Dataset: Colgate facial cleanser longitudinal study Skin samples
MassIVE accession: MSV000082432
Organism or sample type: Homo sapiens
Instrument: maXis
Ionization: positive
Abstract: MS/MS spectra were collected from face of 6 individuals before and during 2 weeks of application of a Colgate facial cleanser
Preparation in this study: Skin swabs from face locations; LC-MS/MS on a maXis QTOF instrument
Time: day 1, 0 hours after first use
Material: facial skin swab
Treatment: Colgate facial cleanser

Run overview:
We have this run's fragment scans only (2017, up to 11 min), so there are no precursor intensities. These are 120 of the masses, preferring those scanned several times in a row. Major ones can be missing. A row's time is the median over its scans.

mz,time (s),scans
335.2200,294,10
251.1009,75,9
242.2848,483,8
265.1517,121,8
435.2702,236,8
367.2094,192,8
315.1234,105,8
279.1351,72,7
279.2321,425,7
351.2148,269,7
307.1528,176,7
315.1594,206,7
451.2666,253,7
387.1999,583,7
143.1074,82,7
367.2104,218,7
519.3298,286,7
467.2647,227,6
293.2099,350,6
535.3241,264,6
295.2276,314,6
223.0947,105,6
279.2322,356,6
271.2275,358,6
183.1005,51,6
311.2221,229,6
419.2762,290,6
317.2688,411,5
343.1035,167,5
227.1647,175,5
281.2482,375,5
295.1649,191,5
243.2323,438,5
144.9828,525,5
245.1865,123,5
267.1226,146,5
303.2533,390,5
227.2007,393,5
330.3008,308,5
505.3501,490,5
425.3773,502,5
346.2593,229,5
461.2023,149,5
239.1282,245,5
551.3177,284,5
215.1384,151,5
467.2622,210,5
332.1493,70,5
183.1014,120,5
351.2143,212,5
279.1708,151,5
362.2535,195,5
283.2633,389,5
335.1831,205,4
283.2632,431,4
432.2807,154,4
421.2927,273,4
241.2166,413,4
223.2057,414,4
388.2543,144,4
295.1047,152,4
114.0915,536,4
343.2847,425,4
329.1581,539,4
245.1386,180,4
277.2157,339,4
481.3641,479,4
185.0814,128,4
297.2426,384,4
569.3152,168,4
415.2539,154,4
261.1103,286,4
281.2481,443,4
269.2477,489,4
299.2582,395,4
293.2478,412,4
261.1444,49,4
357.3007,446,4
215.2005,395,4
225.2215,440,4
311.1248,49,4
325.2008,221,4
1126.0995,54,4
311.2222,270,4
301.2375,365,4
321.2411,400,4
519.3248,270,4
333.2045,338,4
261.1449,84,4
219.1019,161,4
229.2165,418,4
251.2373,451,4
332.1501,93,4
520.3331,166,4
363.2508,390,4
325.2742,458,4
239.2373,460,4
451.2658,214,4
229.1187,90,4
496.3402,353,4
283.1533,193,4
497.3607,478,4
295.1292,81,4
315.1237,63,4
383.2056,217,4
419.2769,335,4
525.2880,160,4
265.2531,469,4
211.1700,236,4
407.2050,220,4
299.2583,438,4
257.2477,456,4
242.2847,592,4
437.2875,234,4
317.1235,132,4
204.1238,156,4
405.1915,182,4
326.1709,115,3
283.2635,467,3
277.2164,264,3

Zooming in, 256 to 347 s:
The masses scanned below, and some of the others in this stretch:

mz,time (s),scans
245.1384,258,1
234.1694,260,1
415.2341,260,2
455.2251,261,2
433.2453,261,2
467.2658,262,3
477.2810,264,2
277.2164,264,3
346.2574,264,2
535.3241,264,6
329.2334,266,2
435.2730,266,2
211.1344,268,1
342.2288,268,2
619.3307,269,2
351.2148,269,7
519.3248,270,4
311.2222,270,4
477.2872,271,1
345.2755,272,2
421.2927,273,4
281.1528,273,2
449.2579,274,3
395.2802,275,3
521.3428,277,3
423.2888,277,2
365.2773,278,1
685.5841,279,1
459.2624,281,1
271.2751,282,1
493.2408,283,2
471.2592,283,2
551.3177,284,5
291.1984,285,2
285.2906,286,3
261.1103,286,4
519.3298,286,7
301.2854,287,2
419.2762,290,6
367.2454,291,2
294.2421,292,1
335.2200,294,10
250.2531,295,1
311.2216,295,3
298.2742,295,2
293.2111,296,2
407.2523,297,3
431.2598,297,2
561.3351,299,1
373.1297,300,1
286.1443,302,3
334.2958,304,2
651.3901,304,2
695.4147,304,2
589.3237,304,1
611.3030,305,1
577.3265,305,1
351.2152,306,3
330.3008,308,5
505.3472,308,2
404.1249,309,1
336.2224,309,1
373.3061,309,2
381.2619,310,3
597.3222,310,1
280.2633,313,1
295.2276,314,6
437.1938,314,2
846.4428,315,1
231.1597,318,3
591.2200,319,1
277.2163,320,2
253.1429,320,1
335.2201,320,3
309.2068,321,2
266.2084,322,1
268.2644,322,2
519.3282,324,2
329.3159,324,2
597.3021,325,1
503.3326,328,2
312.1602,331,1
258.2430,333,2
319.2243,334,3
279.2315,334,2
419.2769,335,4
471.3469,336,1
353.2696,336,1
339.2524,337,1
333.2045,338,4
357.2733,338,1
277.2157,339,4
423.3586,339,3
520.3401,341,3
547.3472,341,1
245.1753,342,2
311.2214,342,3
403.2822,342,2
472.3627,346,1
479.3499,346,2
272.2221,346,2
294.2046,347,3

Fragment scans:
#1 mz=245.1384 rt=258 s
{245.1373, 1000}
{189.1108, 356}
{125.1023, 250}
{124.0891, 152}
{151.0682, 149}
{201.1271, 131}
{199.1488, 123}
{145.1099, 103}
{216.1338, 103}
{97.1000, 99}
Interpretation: Ion formula probably C12H21O5+. A better scan would help confirm this.

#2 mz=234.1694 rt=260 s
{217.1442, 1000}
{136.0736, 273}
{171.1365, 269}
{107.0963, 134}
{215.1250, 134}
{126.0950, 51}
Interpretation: The ion is C11H24NO4+. A better scan would help confirm this.
Assigned peaks: m/z 217.1442 C11H21O4+ | m/z 171.1365 C10H19O2+

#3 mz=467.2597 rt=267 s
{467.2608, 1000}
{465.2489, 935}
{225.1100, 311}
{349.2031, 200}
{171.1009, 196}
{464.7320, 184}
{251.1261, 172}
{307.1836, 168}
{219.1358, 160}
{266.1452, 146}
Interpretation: Unknown.

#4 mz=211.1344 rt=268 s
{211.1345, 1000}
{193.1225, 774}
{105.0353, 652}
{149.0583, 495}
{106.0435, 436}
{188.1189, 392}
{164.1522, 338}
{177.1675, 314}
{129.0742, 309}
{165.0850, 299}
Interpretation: Ion formula probably C12H19O3+. A better scan would help confirm this. Much of the strong signal is not assigned to this ion.

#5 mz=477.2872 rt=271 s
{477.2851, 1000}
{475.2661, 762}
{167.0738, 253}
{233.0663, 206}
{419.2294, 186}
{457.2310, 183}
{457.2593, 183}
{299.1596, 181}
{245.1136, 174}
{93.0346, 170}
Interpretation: By mass alone: 93.0346 C6H5O+.

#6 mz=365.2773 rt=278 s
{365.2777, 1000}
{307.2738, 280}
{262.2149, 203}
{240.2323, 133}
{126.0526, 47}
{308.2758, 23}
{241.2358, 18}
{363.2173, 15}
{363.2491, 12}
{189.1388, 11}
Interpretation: Lauramidopropyl betaine, CCCCCCCCCCCC(=O)NCCC[N+](C)(C)CC(=O)[O-] or a close isomer (C19H38N2O3, [M+Na]+). Class: Carboxylic acids and derivatives.
Assigned peaks: m/z 365.2777 precursor | m/z 240.2323 C15H30NO+ | m/z 126.0526 C4H9NNaO2+

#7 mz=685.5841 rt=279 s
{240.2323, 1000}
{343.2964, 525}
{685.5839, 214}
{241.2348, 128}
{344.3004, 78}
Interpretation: Appears at about the same time as scan 6, and together they fit one molecule, C19H38N2O3, as [M+Na]+ there and [2M+H]+ here. That would make the ion C38H77N4O6+.
Assigned peaks: m/z 685.5839 precursor | m/z 240.2323 C15H30NO+

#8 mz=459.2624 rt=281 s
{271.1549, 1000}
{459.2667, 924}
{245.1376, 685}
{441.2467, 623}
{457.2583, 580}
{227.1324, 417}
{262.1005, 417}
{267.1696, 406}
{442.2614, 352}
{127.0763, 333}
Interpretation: By mass alone: 127.0763 C7H11O2+.

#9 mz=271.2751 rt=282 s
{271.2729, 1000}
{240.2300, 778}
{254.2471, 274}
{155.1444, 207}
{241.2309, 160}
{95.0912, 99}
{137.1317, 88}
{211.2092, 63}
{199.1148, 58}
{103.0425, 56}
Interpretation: [M+H]+ of C16H34N2O; a weak lead is putrescine-C12:0, CCCCCCCCCCCC(=O)NCCCCN or something close to it.
Assigned peaks: m/z 271.2729 precursor | m/z 254.2471 C16H32NO+ | m/z 240.2300 C15H30NO+ | m/z 137.1317 C10H17+

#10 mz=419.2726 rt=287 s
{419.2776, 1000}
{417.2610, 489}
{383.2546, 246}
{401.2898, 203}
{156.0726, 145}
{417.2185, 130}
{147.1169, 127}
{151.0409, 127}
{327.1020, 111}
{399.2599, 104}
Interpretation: By mass alone: 147.1169 C11H15+.

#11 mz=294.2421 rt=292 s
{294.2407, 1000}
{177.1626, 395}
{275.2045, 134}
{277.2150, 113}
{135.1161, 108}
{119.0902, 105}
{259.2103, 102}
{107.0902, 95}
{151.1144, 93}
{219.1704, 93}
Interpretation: The ion is C18H32NO2+.

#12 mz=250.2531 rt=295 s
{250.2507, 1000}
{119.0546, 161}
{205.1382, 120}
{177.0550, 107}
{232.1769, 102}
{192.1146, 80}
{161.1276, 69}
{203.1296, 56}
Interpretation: Ion formula probably C17H32N+. A better scan would help confirm this.

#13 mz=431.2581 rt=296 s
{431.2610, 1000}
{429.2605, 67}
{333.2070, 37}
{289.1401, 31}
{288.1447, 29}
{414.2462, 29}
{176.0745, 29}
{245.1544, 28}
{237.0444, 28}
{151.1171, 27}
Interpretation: Ion formula probably C20H40NaO8+. Another ion of the same compound would help confirm this.

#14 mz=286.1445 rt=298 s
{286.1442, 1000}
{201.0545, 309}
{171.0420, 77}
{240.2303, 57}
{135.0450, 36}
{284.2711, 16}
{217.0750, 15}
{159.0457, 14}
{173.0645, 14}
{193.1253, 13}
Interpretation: The ion is C17H20NO3+.
Assigned peaks: m/z 286.1442 precursor | m/z 201.0545 C12H9O3+ | m/z 135.0450 C8H7O2+

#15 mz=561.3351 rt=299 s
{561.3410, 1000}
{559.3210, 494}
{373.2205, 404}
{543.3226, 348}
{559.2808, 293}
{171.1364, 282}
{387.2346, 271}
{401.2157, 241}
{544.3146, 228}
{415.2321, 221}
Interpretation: Candidate ion formulas, none certain: C31H49N2O5S+, score 0.65; C27H49N2O10+, score 0.23. If right, neutral C31H48N2O5S, [M+H]+. Under C31H49N2O5S+: peaks explained: 543.3226 C31H47N2O4S+, 401.2157 C24H33O3S+, 387.2346 C24H35O2S+, 373.2205 C23H33O2S+, 171.1364 C10H19O2+. Losses from the precursor: H2O to 543.3226.

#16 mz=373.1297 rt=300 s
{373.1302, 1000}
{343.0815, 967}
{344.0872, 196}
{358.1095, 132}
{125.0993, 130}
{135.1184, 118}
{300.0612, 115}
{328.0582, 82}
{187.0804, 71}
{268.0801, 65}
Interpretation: Ion C20H21O7+, likely [M+H]+ of C20H20O7; structure open.
Assigned peaks: m/z 373.1302 precursor | m/z 343.0815 C18H15O7+
Structure candidates for C20H20O7 [M+H]+, most likely first: Tangeritin, COc1ccc(-c2cc(=O)c3c(OC)c(OC)c(OC)c(OC)c3o2)cc1 0.26 | Auranetin, COc1ccc(-c2oc3c(OC)c(OC)c(OC)cc3c(=O)c2OC)cc1 0.07 | none of these 0.67

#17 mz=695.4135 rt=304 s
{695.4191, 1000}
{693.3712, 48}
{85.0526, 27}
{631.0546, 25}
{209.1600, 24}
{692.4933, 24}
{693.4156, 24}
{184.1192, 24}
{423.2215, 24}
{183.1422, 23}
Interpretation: Ion formula probably C32H64NaO14+. Another ion of the same compound would help confirm this.

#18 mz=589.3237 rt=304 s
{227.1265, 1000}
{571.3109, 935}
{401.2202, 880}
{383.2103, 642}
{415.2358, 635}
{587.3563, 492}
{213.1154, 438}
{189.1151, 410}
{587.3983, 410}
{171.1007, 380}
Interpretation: The ion is C29H49O12+. A better scan would help confirm this.

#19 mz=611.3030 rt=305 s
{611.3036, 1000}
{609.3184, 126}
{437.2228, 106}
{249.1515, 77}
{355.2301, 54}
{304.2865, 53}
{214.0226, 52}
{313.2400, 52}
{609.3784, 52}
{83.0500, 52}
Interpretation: Ion formula probably C29H48NaO12+. Another ion of the same compound would help confirm this.
Assigned peaks: m/z 611.3036 precursor | m/z 355.2301 C16H35O8+ | m/z 83.0500 C5H7O+

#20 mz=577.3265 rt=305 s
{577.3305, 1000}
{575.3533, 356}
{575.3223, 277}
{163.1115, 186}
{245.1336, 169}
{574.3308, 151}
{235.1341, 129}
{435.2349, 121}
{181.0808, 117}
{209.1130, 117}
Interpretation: Unknown.

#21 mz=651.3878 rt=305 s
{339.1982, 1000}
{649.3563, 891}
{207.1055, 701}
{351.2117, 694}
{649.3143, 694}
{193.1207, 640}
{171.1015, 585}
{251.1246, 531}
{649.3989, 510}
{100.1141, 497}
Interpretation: Ion formula probably C30H60NaO13+. Another ion of the same compound would help confirm this.

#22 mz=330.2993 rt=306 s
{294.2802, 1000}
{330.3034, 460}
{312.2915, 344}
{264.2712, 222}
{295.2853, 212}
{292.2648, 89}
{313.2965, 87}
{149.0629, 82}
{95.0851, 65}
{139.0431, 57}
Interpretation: Ion C19H40NO3+, likely [M+H]+ of C19H39NO3; structure open.
Assigned peaks: m/z 330.3034 precursor | m/z 312.2915 C19H38NO2+ | m/z 294.2802 C19H36NO+ | m/z 95.0851 C7H11+

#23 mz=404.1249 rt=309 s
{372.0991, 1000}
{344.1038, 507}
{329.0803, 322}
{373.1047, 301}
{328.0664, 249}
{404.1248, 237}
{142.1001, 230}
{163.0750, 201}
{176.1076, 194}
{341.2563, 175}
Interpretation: Ion formula probably C21H23ClNO5+.

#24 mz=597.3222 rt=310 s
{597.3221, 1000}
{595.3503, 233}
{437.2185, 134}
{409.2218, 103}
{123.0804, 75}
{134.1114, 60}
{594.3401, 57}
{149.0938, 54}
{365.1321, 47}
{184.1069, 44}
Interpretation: The ion is C29H50NaO11+. Another ion of the same compound would help confirm this.

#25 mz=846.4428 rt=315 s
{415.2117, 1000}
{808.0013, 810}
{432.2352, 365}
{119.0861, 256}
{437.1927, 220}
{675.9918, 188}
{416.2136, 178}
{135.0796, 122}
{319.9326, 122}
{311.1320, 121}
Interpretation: Ion C48H64NO12+, likely [2M+NH4]+ of C24H30O6; structure open. Another ion of the same compound would help confirm this.
Assigned peaks: m/z 432.2352 C24H34NO6+ | m/z 415.2117 C24H31O6+ | m/z 311.1320 C12H23O9+ | m/z 135.0796 C9H11O+ | m/z 119.0861 C9H11+

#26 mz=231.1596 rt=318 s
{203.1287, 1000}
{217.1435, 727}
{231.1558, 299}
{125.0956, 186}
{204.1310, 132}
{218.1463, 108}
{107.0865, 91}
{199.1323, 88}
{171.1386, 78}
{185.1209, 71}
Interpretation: [M+H]+ of C12H22O4; best candidate, uncertain: 9-O-ethyl 1-O-methyl nonanedioate, CCOC(=O)CCCCCCCC(=O)OC. Class: Fatty Acyls.
Assigned peaks: m/z 217.1435 C11H21O4+ | m/z 203.1287 C10H19O4+ | m/z 199.1323 C11H19O3+ | m/z 171.1386 C10H19O2+ | m/z 125.0956 C8H13O+ | m/z 107.0865 C8H11+
Structure candidates for C12H22O4 [M+H]+, most likely first: 9-O-ethyl 1-O-methyl nonanedioate, CCOC(=O)CCCCCCCC(=O)OC 0.64 | none of these 0.36

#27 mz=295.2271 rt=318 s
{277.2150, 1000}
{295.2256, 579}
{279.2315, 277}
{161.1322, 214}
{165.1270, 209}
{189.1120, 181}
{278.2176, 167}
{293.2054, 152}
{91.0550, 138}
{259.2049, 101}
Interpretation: The ion is C18H31O3+.
Assigned peaks: m/z 295.2256 precursor | m/z 277.2150 C18H29O2+ | m/z 259.2049 C18H27O+ | m/z 165.1270 C11H17O+ | m/z 161.1322 C12H17+ | m/z 91.0550 C7H7+

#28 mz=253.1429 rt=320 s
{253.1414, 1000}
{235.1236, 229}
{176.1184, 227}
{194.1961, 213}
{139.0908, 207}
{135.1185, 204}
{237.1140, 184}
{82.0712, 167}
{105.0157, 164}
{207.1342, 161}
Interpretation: Comes out with scan 26, and the two masses fit one molecule, C12H22O4, as [M+H]+ there and [M+Na]+ here. The ion is then C12H22NaO4+.

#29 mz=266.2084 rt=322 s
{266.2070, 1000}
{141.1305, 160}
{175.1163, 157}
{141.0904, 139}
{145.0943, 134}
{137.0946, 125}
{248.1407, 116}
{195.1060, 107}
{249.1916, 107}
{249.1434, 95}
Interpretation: The ion is C14H29NNaO2+. Another ion of the same compound would help confirm this.

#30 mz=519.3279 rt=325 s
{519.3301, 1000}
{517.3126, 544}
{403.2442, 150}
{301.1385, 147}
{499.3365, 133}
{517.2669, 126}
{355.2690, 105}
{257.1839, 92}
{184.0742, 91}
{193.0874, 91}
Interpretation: Candidate ion formulas, none certain: C25H47N2O9+, score 0.25.

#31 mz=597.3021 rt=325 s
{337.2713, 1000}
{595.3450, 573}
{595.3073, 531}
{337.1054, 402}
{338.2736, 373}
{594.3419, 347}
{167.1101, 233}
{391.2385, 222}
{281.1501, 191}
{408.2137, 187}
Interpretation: Tentatively the lipid LPI 18:2 (C27H49O12P, [M+H]+). A better scan would help confirm this.
Assigned peaks: m/z 337.2713 C21H37O3+ | m/z 337.1054 C13H22O8P+ | m/z 281.1501 C12H26O5P+

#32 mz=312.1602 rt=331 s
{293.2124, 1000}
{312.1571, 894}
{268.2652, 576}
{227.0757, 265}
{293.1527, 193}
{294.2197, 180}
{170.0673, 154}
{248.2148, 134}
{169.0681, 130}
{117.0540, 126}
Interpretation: Ion formula probably C19H22NO3+. A better scan would help confirm this. Much of the strong signal is not assigned to this ion.

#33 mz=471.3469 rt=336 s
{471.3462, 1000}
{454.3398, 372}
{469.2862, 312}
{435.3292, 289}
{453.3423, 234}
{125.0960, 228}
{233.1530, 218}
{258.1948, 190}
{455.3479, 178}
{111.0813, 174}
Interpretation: The ion is C30H47O4+.

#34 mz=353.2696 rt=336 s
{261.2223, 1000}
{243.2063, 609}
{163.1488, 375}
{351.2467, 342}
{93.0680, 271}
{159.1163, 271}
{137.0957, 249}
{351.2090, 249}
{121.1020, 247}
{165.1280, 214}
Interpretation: The ion is C21H37O4+. A better scan would help confirm this. Much of the strong signal is not assigned to this ion.

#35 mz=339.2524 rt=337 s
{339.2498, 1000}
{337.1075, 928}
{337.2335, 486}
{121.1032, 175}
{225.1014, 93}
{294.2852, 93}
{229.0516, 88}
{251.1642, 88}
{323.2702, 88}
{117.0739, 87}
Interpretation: Ion formula probably C18H36NaO4+. Another ion of the same compound would help confirm this.

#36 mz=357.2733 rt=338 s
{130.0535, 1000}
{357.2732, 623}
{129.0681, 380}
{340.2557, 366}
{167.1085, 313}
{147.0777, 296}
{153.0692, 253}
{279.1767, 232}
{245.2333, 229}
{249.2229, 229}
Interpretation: [M+H]+ of C19H36N2O4; a weak lead is Gln-C14:0, CCCCCCCCCCCCCC(=O)NC(CCC(N)=O)C(=O)O or something close to it.

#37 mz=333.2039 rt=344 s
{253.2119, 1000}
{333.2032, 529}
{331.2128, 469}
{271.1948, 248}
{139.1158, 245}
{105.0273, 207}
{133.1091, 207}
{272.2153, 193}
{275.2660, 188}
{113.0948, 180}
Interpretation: Ion formula probably C20H29O4+. A better scan would help confirm this. Much of the strong signal is not assigned to this ion.

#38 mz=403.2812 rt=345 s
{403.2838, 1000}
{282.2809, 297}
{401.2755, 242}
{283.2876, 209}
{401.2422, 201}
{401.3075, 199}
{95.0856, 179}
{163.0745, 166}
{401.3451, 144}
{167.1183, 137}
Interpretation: By mass alone: 95.0856 C7H11+.

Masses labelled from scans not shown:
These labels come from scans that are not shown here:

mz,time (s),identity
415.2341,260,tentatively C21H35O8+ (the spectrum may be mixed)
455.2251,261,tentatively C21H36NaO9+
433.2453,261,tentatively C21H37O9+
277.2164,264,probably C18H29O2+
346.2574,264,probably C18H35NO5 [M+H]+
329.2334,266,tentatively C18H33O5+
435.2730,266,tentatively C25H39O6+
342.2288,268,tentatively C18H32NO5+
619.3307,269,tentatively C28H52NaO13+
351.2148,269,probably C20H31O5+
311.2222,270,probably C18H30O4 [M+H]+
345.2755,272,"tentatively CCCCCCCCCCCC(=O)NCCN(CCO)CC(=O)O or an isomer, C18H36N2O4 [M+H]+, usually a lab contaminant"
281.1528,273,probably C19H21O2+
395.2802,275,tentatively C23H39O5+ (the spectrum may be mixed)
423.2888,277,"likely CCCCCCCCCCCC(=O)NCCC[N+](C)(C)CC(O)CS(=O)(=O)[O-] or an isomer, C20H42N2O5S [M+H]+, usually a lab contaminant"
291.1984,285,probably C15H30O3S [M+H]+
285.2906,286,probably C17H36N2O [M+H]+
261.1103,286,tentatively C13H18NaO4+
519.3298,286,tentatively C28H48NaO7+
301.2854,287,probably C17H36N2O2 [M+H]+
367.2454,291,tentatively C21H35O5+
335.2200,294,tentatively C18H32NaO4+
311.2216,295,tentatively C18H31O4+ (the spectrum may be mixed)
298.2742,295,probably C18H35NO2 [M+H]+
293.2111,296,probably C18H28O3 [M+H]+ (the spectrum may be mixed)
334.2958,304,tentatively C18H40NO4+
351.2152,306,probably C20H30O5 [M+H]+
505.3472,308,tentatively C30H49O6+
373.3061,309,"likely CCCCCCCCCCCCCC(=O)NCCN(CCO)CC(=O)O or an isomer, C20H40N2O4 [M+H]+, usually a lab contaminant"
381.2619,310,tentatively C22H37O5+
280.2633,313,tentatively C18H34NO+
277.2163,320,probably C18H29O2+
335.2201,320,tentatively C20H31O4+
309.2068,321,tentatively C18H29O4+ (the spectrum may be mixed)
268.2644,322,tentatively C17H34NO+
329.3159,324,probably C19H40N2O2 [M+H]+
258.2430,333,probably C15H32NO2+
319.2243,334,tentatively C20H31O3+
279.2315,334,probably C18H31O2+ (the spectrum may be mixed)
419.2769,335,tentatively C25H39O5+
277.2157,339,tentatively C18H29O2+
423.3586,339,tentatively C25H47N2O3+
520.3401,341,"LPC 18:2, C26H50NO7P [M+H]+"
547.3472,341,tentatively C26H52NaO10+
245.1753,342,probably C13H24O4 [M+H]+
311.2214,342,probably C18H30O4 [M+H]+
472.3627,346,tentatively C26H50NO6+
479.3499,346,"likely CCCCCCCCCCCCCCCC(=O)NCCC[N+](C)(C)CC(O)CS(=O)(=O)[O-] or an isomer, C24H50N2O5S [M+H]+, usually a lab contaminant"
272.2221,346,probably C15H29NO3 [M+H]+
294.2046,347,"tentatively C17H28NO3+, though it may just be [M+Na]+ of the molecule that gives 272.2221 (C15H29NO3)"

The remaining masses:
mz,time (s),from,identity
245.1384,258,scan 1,tentatively C12H21O5+
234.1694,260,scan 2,probably C11H24NO4+
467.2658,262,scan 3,not assigned
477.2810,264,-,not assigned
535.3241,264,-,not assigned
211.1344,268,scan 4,tentatively C12H19O3+ (the spectrum may be mixed)
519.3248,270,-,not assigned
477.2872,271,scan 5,not assigned
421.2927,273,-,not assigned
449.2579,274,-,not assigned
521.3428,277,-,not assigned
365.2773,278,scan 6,"Lauramidopropyl betaine or an isomer, C19H38N2O3 [M+Na]+, usually a lab contaminant"
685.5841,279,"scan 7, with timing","probably [2M+H]+ of the molecule that gives 365.2773 (Lauramidopropyl betaine or an isomer), usually a lab contaminant"
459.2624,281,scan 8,not assigned
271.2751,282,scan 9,"tentatively putrescine-C12:0 or an isomer, C16H34N2O [M+H]+"
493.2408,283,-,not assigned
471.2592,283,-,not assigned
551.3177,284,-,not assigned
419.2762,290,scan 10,not assigned
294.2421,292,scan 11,probably C18H32NO2+
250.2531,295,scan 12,tentatively C17H32N+
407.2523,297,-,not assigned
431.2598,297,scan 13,tentatively C20H40NaO8+
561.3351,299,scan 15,not assigned
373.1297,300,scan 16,probably C20H20O7 [M+H]+
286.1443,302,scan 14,C17H20NO3+
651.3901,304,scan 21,tentatively C30H60NaO13+
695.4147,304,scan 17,tentatively C32H64NaO14+
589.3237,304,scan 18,probably C29H49O12+
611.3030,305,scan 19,tentatively C29H48NaO12+
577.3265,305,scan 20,not assigned
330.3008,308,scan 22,probably C19H39NO3 [M+H]+
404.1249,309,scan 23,tentatively C21H23ClNO5+
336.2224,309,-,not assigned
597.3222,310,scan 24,probably C29H50NaO11+
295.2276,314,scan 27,C18H31O3+
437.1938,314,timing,probably [M+Na]+ of the molecule that gives 846.4428 (C24H30O6)
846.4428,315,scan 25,probably C24H30O6 [2M+NH4]+
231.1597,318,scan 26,"tentatively 9-O-ethyl 1-O-methyl nonanedioate, C12H22O4 [M+H]+"
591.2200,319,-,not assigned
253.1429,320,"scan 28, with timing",probably [M+Na]+ of the molecule that gives 231.1597 (tentatively 9-O-ethyl 1-O-methyl nonanedioate)
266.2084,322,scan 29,probably C14H29NNaO2+
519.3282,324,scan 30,not assigned
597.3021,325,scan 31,"tentatively LPI 18:2, C27H49O12P [M+H]+"
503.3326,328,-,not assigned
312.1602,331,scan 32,tentatively C19H22NO3+ (the spectrum may be mixed)
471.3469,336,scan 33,probably C30H47O4+
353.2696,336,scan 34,probably C21H37O4+ (the spectrum may be mixed)
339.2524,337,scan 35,tentatively C18H36NaO4+
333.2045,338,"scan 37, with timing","tentatively C20H29O4+ (the spectrum may be mixed), though it may just be [M+Na]+ of the molecule that gives 311.2214 (C18H30O4)"
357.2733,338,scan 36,"tentatively Gln-C14:0 or an isomer, C19H36N2O4 [M+H]+"
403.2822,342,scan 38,not assigned

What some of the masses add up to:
- At 278 s, 2 masses probably come from one molecule, Lauramidopropyl betaine or an isomer (C19H38N2O3), usually a lab contaminant: 365.2773 [M+Na]+ and 685.5841 [2M+H]+.
- At 315 s, 2 masses probably come from one molecule, C24H30O6: 846.4428 [2M+NH4]+ and 437.1938 [M+Na]+.
- At 318 s, 2 masses probably come from one molecule, tentatively 9-O-ethyl 1-O-methyl nonanedioate (C12H22O4): 231.1597 [M+H]+ and 253.1429 [M+Na]+.